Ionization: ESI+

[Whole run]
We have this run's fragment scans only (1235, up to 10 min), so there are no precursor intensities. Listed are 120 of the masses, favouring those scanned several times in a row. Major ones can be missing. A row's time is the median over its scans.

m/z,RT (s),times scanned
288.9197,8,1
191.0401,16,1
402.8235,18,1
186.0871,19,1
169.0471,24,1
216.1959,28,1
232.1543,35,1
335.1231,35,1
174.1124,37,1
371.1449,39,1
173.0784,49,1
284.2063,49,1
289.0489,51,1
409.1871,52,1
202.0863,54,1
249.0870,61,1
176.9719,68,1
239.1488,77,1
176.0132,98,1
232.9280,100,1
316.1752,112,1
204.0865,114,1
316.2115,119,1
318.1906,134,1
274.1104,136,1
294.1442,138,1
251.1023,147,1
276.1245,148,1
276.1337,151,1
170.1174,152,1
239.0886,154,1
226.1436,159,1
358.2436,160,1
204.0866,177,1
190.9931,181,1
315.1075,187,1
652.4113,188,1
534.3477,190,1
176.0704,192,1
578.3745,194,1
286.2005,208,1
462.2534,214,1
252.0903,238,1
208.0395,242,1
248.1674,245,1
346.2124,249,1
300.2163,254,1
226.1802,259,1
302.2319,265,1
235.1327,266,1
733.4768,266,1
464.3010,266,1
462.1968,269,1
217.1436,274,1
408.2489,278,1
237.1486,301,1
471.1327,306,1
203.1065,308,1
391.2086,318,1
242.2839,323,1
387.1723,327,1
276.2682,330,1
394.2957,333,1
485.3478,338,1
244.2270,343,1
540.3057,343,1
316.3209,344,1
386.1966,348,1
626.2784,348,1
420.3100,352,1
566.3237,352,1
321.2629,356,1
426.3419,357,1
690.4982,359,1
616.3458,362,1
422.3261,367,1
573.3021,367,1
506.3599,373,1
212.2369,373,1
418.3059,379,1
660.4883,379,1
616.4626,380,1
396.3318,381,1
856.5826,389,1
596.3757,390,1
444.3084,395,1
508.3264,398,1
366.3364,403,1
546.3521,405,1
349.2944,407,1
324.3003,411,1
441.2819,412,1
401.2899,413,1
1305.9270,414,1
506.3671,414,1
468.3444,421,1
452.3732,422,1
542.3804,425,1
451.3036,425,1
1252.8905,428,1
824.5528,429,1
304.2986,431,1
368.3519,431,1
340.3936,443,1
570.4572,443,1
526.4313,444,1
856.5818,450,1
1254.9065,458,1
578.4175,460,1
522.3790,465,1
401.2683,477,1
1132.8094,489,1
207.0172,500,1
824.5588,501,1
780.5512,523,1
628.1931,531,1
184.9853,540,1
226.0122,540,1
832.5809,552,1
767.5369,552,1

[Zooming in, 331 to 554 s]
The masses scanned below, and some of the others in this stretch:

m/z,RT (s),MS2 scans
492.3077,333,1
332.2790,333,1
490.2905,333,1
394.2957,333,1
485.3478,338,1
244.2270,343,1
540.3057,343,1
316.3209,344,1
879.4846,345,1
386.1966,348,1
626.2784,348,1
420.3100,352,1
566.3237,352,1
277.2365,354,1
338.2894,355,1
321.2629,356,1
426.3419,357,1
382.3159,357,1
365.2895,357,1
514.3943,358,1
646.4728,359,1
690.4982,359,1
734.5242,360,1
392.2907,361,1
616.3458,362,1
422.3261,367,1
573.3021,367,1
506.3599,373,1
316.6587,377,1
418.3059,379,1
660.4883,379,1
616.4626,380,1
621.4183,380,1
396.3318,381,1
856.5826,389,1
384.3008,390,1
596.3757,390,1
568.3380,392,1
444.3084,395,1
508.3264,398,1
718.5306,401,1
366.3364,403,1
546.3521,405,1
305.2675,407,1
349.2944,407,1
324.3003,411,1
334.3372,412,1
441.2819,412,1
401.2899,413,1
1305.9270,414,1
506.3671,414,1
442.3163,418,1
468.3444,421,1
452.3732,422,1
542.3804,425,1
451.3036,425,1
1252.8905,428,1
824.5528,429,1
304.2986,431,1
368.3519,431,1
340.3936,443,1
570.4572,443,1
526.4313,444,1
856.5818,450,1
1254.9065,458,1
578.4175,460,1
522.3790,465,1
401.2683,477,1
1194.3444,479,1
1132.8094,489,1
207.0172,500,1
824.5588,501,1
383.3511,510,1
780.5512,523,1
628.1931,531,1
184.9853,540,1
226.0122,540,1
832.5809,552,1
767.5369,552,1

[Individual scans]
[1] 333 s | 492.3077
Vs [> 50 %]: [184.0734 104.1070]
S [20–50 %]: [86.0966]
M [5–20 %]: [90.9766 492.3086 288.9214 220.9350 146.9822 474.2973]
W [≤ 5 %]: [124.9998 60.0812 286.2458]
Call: Tentatively the lipid LPC 16:2 (C24H46NO7P, [M+H]+).
Peak formulas, by exact mass: m/z 60.0812 C3H10N+ | m/z 86.0966 C5H12N+ | m/z 104.1070 C5H14NO+ | m/z 124.9998 C2H6O4P+ | m/z 184.0734 C5H15NO4P+ | m/z 474.2973 C24H45NO6P+ (loss of H2O) | m/z 492.3086 precursor

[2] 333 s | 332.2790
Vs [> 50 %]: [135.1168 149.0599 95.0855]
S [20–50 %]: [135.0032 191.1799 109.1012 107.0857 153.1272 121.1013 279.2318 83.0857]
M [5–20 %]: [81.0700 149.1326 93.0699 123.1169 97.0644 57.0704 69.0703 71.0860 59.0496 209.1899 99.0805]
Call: Ion formula probably C18H38NO4+.
Possible structures for C18H34O4 [M+NH4]+ (probability): CC(C)CC(C)(C#CC(C)(CC(C)C)OCCO)OCCO (0.20) | something else (0.80)
Peak formulas, by exact mass: m/z 57.0704 C4H9+ | m/z 59.0496 C3H7O+ | m/z 69.0703 C5H9+ | m/z 71.0860 C5H11+ | m/z 81.0700 C6H9+ | m/z 83.0857 C6H11+ | m/z 93.0699 C7H9+ | m/z 95.0855 C7H11+ | m/z 97.0644 C6H9O+ | m/z 99.0805 C6H11O+ | m/z 107.0857 C8H11+ | m/z 109.1012 C8H13+ | m/z 121.1013 C9H13+ | m/z 123.1169 C9H15+ | m/z 135.1168 C10H15+ | m/z 149.1326 C11H17+ | m/z 153.1272 C10H17O+ | m/z 279.2318 C18H31O2+ (loss of 2 H2O + NH3)

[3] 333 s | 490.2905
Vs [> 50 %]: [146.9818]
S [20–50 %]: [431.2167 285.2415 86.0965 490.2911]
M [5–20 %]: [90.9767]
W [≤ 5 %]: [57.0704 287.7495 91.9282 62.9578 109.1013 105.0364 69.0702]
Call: Tentatively the lipid LPC 14:0 (C22H46NO7P, [M+Na]+).
Peak formulas, by exact mass: m/z 57.0704 C4H9+ | m/z 86.0965 C5H12N+ | m/z 146.9818 C2H5NaO4P+ | m/z 285.2415 C17H33O3+ | m/z 431.2167 C19H37NaO7P+ (loss of C3H9N) | m/z 490.2911 precursor

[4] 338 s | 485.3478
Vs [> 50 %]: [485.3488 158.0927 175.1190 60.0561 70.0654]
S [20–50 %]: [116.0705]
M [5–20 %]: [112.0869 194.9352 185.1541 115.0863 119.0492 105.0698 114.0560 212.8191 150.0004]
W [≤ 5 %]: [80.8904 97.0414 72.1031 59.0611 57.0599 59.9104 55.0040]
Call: Composition C28H45N4O3+; not identified further. Class: Carboxylic acids and derivatives.
Peak formulas, by exact mass: m/z 59.0611 C2H7N2+ | m/z 70.0654 C4H8N+ | m/z 105.0698 C8H9+ | m/z 112.0869 C5H10N3+ | m/z 115.0863 C5H11N2O+ | m/z 116.0705 C5H10NO2+ | m/z 119.0492 C8H7O+ | m/z 158.0927 C6H12N3O2+ | m/z 175.1190 C6H15N4O2+ | m/z 185.1541 C11H21O2+ | m/z 485.3488 precursor

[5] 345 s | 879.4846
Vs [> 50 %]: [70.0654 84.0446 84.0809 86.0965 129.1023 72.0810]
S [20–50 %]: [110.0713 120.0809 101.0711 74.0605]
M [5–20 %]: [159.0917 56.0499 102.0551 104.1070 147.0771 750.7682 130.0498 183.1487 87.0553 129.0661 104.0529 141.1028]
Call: By mass alone: 159.0917 C10H11N2+, 141.1028 C7H13N2O+, 130.0498 C5H8NO3+, 129.1023 C6H13N2O+, 129.0661 C5H9N2O2+, 120.0809 C8H10N+, 110.0713 C5H8N3+, 104.1070 C5H14NO+, 102.0551 C4H8NO2+, 101.0711 C4H9N2O+, 87.0553 C3H7N2O+, 86.0965 C5H12N+, 84.0809 C5H10N+, 84.0446 C4H6NO+, 74.0605 C3H8NO+, 72.0810 C4H10N+, 70.0654 C4H8N+, 56.0499 C3H6N+.

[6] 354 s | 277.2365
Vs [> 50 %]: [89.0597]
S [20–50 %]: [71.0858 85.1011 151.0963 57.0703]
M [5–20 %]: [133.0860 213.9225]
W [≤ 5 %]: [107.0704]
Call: [M+H]+ of C15H32O4; best candidate, uncertain: 2-[2-(2-nonoxyethoxy)ethoxy]ethanol, CCCCCCCCCOCCOCCOCCO. Class: Organooxygen compounds.
Possible structures for C15H32O4 [M+H]+ (probability): 2-[2-(2-nonoxyethoxy)ethoxy]ethanol, CCCCCCCCCOCCOCCOCCO (0.64) | something else (0.36)
Peak formulas, by exact mass: m/z 57.0703 C4H9+ | m/z 71.0858 C5H11+ | m/z 85.1011 C6H13+ (loss of C9H20O4) | m/z 151.0963 C6H15O4+ (loss of C9H18)

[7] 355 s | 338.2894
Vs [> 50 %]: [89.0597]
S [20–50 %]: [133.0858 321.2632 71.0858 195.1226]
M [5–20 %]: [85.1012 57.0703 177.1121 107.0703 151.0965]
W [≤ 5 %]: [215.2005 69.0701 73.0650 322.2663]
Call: Likely formula C17H36O5 ([M+NH4]+, ion C17H40NO5+). Class: Organooxygen compounds.
Possible structures for C17H36O5 [M+NH4]+ (probability): 2-[2-[2-(2-nonoxyethoxy)ethoxy]ethoxy]ethanol, CCCCCCCCCOCCOCCOCCOCCO (0.29) | 2-[2-[2-[2-(7-methyloctoxy)ethoxy]ethoxy]ethoxy]ethanol, CC(C)CCCCCCOCCOCCOCCOCCO (0.18) | 2-[2-[2-[2-(6-methyloctoxy)ethoxy]ethoxy]ethoxy]ethanol, CCC(C)CCCCCOCCOCCOCCOCCO (0.09) | something else (0.44)
Peak formulas, by exact mass: m/z 57.0703 C4H9+ | m/z 69.0701 C5H9+ | m/z 71.0858 C5H11+ | m/z 85.1012 C6H13+ | m/z 107.0703 C4H11O3+ | m/z 151.0965 C6H15O4+ (loss of C11H25NO) | m/z 195.1226 C8H19O5+ (loss of C9H21N) | m/z 321.2632 C17H37O5+ (loss of NH3)

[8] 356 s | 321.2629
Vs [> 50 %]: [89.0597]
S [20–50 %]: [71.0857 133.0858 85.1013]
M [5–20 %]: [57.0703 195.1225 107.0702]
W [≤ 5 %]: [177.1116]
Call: Elutes with scan 7, and the two masses fit one molecule, C17H36O5, as [M+NH4]+ there and [M+H]+ here. That would make the ion C17H37O5+.
Peak formulas, by exact mass: m/z 57.0703 C4H9+ | m/z 71.0857 C5H11+ | m/z 85.1013 C6H13+ | m/z 107.0702 C4H11O3+ | m/z 195.1225 C8H19O5+ (loss of C9H18)

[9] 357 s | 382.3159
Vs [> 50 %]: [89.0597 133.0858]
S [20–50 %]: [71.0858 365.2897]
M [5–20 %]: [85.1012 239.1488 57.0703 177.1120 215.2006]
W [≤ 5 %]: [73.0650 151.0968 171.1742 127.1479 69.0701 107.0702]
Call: [M+NH4]+ of C19H40O6; a weak lead is 3,6,9,12,15-Pentaoxatetracosan-1-ol, CCCCCCCCCOCCOCCOCCOCCOCCO or something close to it. Class: Organooxygen compounds.
Possible structures for C19H40O6 [M+NH4]+ (probability): 3,6,9,12,15-Pentaoxatetracosan-1-ol, CCCCCCCCCOCCOCCOCCOCCOCCO (0.37) | CCC(C)CCCCCOCCOCCOCCOCCOCCO (0.07) | CCCCCCC(C)COCCOCCOCCOCCOCCO (0.07) | CCCC(C)CCCCOCCOCCOCCOCCOCCO (0.05) | CCCCCC(C)CCOCCOCCOCCOCCOCCO (0.05) | something else (0.39)
Peak formulas, by exact mass: m/z 57.0703 C4H9+ | m/z 71.0858 C5H11+ | m/z 73.0650 C4H9O+ | m/z 85.1012 C6H13+ | m/z 89.0597 C4H9O2+ | m/z 133.0858 C6H13O3+ | m/z 177.1120 C8H17O4+ | m/z 239.1488 C10H23O6+ (loss of C9H21N) | m/z 365.2897 C19H41O6+ (loss of NH3)

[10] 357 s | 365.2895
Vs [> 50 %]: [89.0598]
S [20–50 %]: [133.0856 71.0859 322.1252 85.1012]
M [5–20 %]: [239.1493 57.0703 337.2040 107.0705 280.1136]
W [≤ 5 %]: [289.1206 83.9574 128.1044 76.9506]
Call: Comes out with scan 9, and the two masses fit one molecule, C19H40O6, as [M+NH4]+ there and [M+H]+ here. That would make the ion C19H41O6+.
Peak formulas, by exact mass: m/z 57.0703 C4H9+ | m/z 71.0859 C5H11+ | m/z 85.1012 C6H13+ | m/z 89.0598 C4H9O2+ | m/z 107.0705 C4H11O3+ | m/z 133.0856 C6H13O3+ | m/z 239.1493 C10H23O6+ (loss of C9H18)

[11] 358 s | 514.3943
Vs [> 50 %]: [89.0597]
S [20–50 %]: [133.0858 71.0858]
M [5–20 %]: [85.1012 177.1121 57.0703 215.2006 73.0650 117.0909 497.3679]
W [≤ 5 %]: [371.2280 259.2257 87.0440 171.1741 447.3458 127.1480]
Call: Likely formula C25H52O9 ([M+NH4]+, ion C25H56NO9+).
Possible structures for C25H52O9 [M+NH4]+ (probability): CCCCCCCCCOCCOCCOCCOCCOCCOCCOCCOCCO (0.46) | CC(C)CCCCCCOCCOCCOCCOCCOCCOCCOCCOCCO (in silico) (0.03) | something else (0.51)
Peak formulas, by exact mass: m/z 57.0703 C4H9+ | m/z 71.0858 C5H11+ | m/z 73.0650 C4H9O+ | m/z 85.1012 C6H13+ | m/z 89.0597 C4H9O2+ | m/z 117.0909 C6H13O2+ | m/z 133.0858 C6H13O3+ | m/z 177.1121 C8H17O4+ | m/z 215.2006 C13H27O2+ | m/z 371.2280 C16H35O9+ (loss of C9H21N) | m/z 497.3679 C25H53O9+ (loss of NH3)

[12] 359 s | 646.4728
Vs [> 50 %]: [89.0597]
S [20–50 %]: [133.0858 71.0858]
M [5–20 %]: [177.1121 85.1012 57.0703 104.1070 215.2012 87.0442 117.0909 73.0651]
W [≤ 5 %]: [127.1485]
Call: Composition C31H68NO12+; not identified further.
Peak formulas, by exact mass: m/z 57.0703 C4H9+ | m/z 71.0858 C5H11+ | m/z 73.0651 C4H9O+ | m/z 85.1012 C6H13+ | m/z 87.0442 C4H7O2+ | m/z 89.0597 C4H9O2+ | m/z 117.0909 C6H13O2+ | m/z 133.0858 C6H13O3+ | m/z 177.1121 C8H17O4+ | m/z 215.2012 C13H27O2+

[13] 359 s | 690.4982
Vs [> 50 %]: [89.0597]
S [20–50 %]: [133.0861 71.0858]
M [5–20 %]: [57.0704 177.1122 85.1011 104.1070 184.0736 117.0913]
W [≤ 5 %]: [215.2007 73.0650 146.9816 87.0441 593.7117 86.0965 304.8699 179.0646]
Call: [M+NH4]+ of C33H68O13; best candidate, uncertain: CCCCCCCCCOCCOCCOCCOCCOCCOCCOCCOCCOCCOCCOCCOCCO. Class: Organooxygen compounds.
Possible structures for C33H68O13 [M+NH4]+ (probability): CCCCCCCCCOCCOCCOCCOCCOCCOCCOCCOCCOCCOCCOCCOCCO (0.51) | something else (0.49)
Peak formulas, by exact mass: m/z 57.0704 C4H9+ | m/z 71.0858 C5H11+ | m/z 73.0650 C4H9O+ | m/z 85.1011 C6H13+ | m/z 87.0441 C4H7O2+ | m/z 89.0597 C4H9O2+ | m/z 117.0913 C6H13O2+ | m/z 133.0861 C6H13O3+ | m/z 177.1122 C8H17O4+ | m/z 215.2007 C13H27O2+

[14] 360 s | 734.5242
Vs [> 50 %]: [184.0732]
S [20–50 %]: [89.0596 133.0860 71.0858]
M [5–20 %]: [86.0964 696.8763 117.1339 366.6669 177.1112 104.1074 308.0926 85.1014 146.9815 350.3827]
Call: By mass alone: 133.0860 C6H13O3+, 104.1074 C5H14NO+, 89.0596 C4H9O2+, 86.0964 C5H12N+, 85.1014 C6H13+, 71.0858 C5H11+.

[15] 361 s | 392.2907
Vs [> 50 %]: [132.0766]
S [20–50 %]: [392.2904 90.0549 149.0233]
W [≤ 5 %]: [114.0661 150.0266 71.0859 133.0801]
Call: Ion formula probably C22H38N3O3+. Class: Carboxylic acids and derivatives.
Peak formulas, by exact mass: m/z 90.0549 C3H8NO2+ | m/z 132.0766 C4H10N3O2+ | m/z 149.0233 C8H5O3+ | m/z 392.2904 precursor

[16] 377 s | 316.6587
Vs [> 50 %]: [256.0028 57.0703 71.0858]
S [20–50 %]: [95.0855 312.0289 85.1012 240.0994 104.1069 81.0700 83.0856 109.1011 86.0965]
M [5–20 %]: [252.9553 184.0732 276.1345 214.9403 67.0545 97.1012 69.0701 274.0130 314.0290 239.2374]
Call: By mass alone: 109.1011 C8H13+, 104.1069 C5H14NO+, 97.1012 C7H13+, 95.0855 C7H11+, 86.0965 C5H12N+, 85.1012 C6H13+, 83.0856 C6H11+, 81.0700 C6H9+, 71.0858 C5H11+, 69.0701 C5H9+, 67.0545 C5H7+, 57.0703 C4H9+.

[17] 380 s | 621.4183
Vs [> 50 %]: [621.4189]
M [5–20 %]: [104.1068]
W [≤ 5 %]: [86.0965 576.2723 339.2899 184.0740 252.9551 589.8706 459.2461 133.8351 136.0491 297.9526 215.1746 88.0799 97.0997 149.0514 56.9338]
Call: By mass alone: 104.1068 C5H14NO+, 86.0965 C5H12N+.

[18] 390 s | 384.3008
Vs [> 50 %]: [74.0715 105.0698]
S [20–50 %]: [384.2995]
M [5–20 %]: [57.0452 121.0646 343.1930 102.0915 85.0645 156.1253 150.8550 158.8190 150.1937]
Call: Formula only (level 4): C24H37N3O, [M+H]+.
Peak formulas, by exact mass: m/z 57.0452 C2H5N2+ | m/z 85.0645 C5H9O+ | m/z 102.0915 C5H12NO+ | m/z 105.0698 C8H9+ | m/z 121.0646 C8H9O+ | m/z 384.2995 precursor

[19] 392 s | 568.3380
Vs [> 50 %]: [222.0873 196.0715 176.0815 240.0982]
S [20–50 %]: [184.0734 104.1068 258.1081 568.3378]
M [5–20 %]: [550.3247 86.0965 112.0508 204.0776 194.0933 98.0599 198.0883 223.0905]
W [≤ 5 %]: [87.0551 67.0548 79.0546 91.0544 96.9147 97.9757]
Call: LPC 22:6, C30H50NO7P, [M+H]+; lysophosphatidylcholine by its class-specific fragments.
Peak formulas, by exact mass: m/z 67.0548 C5H7+ | m/z 86.0965 C5H12N+ | m/z 98.0599 C5H8NO+ | m/z 104.1068 C5H14NO+ | m/z 184.0734 C5H15NO4P+ | m/z 194.0933 C7H17NO3P+ | m/z 198.0883 C6H17NO4P+ | m/z 204.0776 C8H15NO3P+ | m/z 568.3378 precursor

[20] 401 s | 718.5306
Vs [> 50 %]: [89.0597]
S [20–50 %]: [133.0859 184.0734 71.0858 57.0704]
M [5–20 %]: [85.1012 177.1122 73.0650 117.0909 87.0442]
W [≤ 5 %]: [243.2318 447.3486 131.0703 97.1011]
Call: Likely formula C35H72O13 ([M+NH4]+, ion C35H76NO13+). Class: Organooxygen compounds.
Possible structures for C35H72O13 [M+NH4]+ (probability): CCCCCCCCCCCOCCOCCOCCOCCOCCOCCOCCOCCOCCOCCOCCOCCO (0.48) | something else (0.52)
Peak formulas, by exact mass: m/z 57.0704 C4H9+ | m/z 71.0858 C5H11+ | m/z 73.0650 C4H9O+ | m/z 85.1012 C6H13+ | m/z 87.0442 C4H7O2+ | m/z 89.0597 C4H9O2+ | m/z 117.0909 C6H13O2+ | m/z 133.0859 C6H13O3+ | m/z 177.1122 C8H17O4+

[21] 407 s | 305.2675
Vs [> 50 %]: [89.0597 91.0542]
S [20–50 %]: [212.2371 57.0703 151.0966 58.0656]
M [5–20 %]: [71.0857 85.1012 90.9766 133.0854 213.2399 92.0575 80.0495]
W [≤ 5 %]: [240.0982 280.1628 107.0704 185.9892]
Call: [M+H]+ of C17H36O4; a weak lead is 2-[2-(2-undecoxyethoxy)ethoxy]ethanol, CCCCCCCCCCCOCCOCCOCCO or something close to it. Class: Organooxygen compounds.
Peak formulas, by exact mass: m/z 57.0703 C4H9+ | m/z 71.0857 C5H11+ | m/z 85.1012 C6H13+ | m/z 91.0542 C7H7+ | m/z 151.0966 C6H15O4+ (loss of C11H22)

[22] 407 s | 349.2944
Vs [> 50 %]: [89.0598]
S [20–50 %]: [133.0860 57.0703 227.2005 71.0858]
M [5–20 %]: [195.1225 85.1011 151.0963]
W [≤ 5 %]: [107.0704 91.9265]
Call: Likely 2-[2-[2-(2-undecoxyethoxy)ethoxy]ethoxy]ethanol, CCCCCCCCCCCOCCOCCOCCOCCO or a close isomer (C19H40O5, [M+H]+). Class: Organooxygen compounds.
Peak formulas, by exact mass: m/z 57.0703 C4H9+ | m/z 71.0858 C5H11+ | m/z 85.1011 C6H13+ | m/z 107.0704 C4H11O3+ | m/z 151.0963 C6H15O4+ (loss of C13H26O) | m/z 195.1225 C8H19O5+ (loss of C11H22)

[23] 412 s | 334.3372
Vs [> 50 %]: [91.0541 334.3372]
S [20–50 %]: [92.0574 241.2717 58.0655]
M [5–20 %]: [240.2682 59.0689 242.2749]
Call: By mass alone: 91.0541 C7H7+, 58.0655 C3H8N+.

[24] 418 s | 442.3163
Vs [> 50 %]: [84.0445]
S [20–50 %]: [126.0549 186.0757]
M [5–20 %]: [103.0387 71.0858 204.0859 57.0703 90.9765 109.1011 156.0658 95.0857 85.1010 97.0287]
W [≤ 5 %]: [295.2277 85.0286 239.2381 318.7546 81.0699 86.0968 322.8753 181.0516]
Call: Composition C24H44NO6+; not identified further.
Possible structures (probability): CCCCCCCCCCCCCCCC(=O)N(C(C)=O)C1C(O)OC(CO)C(O)C1O as [M+H-H2O]+ (in silico) (0.10) | CCCCCCCCCCCCCCCC(=O)OCC(O)COC(=O)C1CCC(=O)N1 as [M+H]+ (0.03) | something else (0.87)
Peak formulas, by exact mass: m/z 57.0703 C4H9+ | m/z 71.0858 C5H11+ | m/z 84.0445 C4H6NO+ | m/z 85.0286 C4H5O2+ | m/z 85.1010 C6H13+ | m/z 95.0857 C7H11+ | m/z 97.0287 C5H5O2+ | m/z 103.0387 C4H7O3+ | m/z 109.1011 C8H13+ | m/z 126.0549 C6H8NO2+ | m/z 156.0658 C7H10NO3+ | m/z 186.0757 C8H12NO4+ | m/z 204.0859 C8H14NO5+ | m/z 295.2277 C18H31O3+ (loss of C6H13NO3)

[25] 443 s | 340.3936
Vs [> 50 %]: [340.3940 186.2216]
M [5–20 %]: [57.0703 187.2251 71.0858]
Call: Composition C23H50N+; not identified further. Class: Organonitrogen compounds.
Peak formulas, by exact mass: m/z 57.0703 C4H9+ | m/z 71.0858 C5H11+ | m/z 186.2216 C12H28N+ (loss of C11H22) | m/z 340.3940 precursor

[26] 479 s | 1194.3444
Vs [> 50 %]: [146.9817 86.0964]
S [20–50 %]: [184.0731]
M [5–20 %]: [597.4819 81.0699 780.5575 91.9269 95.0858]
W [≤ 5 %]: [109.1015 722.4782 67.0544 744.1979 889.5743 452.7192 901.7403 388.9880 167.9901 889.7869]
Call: By mass alone: 95.0858 C7H11+, 86.0964 C5H12N+, 81.0699 C6H9+.

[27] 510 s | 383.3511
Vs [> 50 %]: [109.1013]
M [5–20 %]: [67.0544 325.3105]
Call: Composition C24H47O3+; not identified further. Class: Fatty Acyls.
Peak formulas, by exact mass: m/z 67.0544 C5H7+ | m/z 109.1013 C8H13+ | m/z 325.3105 C21H41O2+ (loss of C3H6O)

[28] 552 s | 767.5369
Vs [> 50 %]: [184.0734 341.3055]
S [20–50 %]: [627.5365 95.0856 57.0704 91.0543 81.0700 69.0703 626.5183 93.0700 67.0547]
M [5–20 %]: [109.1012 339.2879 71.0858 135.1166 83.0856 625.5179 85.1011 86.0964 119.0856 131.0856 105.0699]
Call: Ion formula probably C43H77NO8P+. The selected precursor is its M+1 isotope peak.

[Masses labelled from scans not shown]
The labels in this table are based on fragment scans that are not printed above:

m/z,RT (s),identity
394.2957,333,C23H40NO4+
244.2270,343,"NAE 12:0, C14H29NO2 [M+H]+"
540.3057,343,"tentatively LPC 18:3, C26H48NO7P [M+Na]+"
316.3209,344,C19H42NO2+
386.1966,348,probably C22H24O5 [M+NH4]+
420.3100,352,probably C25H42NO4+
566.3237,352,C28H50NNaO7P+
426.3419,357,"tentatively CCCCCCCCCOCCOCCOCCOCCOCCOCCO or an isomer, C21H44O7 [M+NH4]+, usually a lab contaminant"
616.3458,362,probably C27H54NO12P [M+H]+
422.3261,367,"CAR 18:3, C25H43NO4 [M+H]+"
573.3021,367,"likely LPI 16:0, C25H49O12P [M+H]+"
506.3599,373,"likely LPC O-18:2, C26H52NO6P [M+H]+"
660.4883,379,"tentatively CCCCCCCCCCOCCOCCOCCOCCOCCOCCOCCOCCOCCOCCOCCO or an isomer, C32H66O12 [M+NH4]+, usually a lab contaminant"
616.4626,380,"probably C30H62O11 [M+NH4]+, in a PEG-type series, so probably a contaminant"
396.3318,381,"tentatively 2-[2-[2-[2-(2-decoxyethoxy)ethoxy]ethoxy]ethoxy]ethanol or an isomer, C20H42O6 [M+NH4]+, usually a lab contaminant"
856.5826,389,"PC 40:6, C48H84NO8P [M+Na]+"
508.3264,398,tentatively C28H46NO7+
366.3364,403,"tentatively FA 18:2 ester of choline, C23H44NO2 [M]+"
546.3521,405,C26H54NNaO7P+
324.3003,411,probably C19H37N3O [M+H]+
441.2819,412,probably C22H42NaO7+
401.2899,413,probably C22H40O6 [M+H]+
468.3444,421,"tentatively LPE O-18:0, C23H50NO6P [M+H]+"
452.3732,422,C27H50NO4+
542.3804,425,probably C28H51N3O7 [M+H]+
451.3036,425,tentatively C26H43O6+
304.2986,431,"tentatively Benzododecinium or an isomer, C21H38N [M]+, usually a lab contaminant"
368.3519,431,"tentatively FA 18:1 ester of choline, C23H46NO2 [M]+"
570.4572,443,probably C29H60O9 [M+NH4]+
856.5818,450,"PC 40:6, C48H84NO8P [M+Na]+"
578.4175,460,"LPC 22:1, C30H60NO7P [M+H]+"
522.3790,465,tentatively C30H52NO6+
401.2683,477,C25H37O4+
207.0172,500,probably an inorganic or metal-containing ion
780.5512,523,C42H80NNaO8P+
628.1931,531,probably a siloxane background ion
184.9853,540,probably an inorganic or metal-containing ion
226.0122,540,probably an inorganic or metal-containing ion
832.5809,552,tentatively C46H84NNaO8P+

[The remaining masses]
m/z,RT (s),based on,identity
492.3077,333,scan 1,"tentatively LPC 16:2, C24H46NO7P [M+H]+"
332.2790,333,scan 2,tentatively C18H38NO4+
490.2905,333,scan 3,"tentatively LPC 14:0, C22H46NO7P [M+Na]+"
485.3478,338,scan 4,C28H45N4O3+
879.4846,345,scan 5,unassigned
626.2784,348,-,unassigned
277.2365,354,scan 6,"tentatively 2-[2-(2-nonoxyethoxy)ethoxy]ethanol, C15H32O4 [M+H]+, usually a lab contaminant"
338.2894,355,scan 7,"probably C17H36O5 [M+NH4]+, in a PEG-type series, so probably a contaminant"
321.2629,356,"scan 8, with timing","probably [M+H]+ of the molecule that gives 338.2894 (C17H36O5), in a PEG-type series, so probably a contaminant"
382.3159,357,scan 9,"tentatively 3,6,9,12,15-Pentaoxatetracosan-1-ol or an isomer, C19H40O6 [M+NH4]+, usually a lab contaminant"
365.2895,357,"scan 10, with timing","probably [M+H]+ of the molecule that gives 382.3159 (tentatively 3,6,9,12,15-Pentaoxatetracosan-1-ol or an isomer), usually a lab contaminant"
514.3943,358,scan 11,"probably C25H52O9 [M+NH4]+, in a PEG-type series, so probably a contaminant"
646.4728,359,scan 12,C31H68NO12+
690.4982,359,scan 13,"tentatively CCCCCCCCCOCCOCCOCCOCCOCCOCCOCCOCCOCCOCCOCCOCCO, C33H68O13 [M+NH4]+, usually a lab contaminant"
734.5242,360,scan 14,unassigned
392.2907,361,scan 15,tentatively C22H38N3O3+
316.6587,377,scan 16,unassigned
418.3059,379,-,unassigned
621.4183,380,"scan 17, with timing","probably [M+Na]+ of the molecule that gives 616.4626 (C30H62O11), in a PEG-type series, so probably a contaminant"
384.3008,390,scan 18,probably C24H37N3O [M+H]+
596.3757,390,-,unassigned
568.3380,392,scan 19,"LPC 22:6, C30H50NO7P [M+H]+"
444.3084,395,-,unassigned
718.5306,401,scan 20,"probably C35H72O13 [M+NH4]+, in a PEG-type series, so probably a contaminant"
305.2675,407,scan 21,"tentatively 2-[2-(2-undecoxyethoxy)ethoxy]ethanol or an isomer, C17H36O4 [M+H]+, usually a lab contaminant"
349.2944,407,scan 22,"likely 2-[2-[2-(2-undecoxyethoxy)ethoxy]ethoxy]ethanol or an isomer, C19H40O5 [M+H]+, usually a lab contaminant"
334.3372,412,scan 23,unassigned
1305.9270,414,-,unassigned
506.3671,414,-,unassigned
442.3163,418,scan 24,C24H44NO6+
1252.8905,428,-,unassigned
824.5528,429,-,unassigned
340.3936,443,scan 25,C23H50N+
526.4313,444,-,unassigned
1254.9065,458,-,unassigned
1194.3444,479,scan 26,unassigned
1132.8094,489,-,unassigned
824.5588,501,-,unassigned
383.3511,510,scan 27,C24H47O3+
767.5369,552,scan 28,perhaps an isotope peak of C43H77NO8P+

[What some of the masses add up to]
- At 355 s, 2 masses probably come from one molecule, C17H36O5, in a PEG-type series, so probably a contaminant: 338.2894 [M+NH4]+ and 321.2629 [M+H]+.
- At 357 s, 2 masses probably come from one molecule, tentatively 3,6,9,12,15-Pentaoxatetracosan-1-ol or an isomer (C19H40O6), usually a lab contaminant: 382.3159 [M+NH4]+ and 365.2895 [M+H]+.
- At 380 s, 2 masses probably come from one molecule, C30H62O11, in a PEG-type series, so probably a contaminant: 616.4626 [M+NH4]+ and 621.4183 [M+Na]+.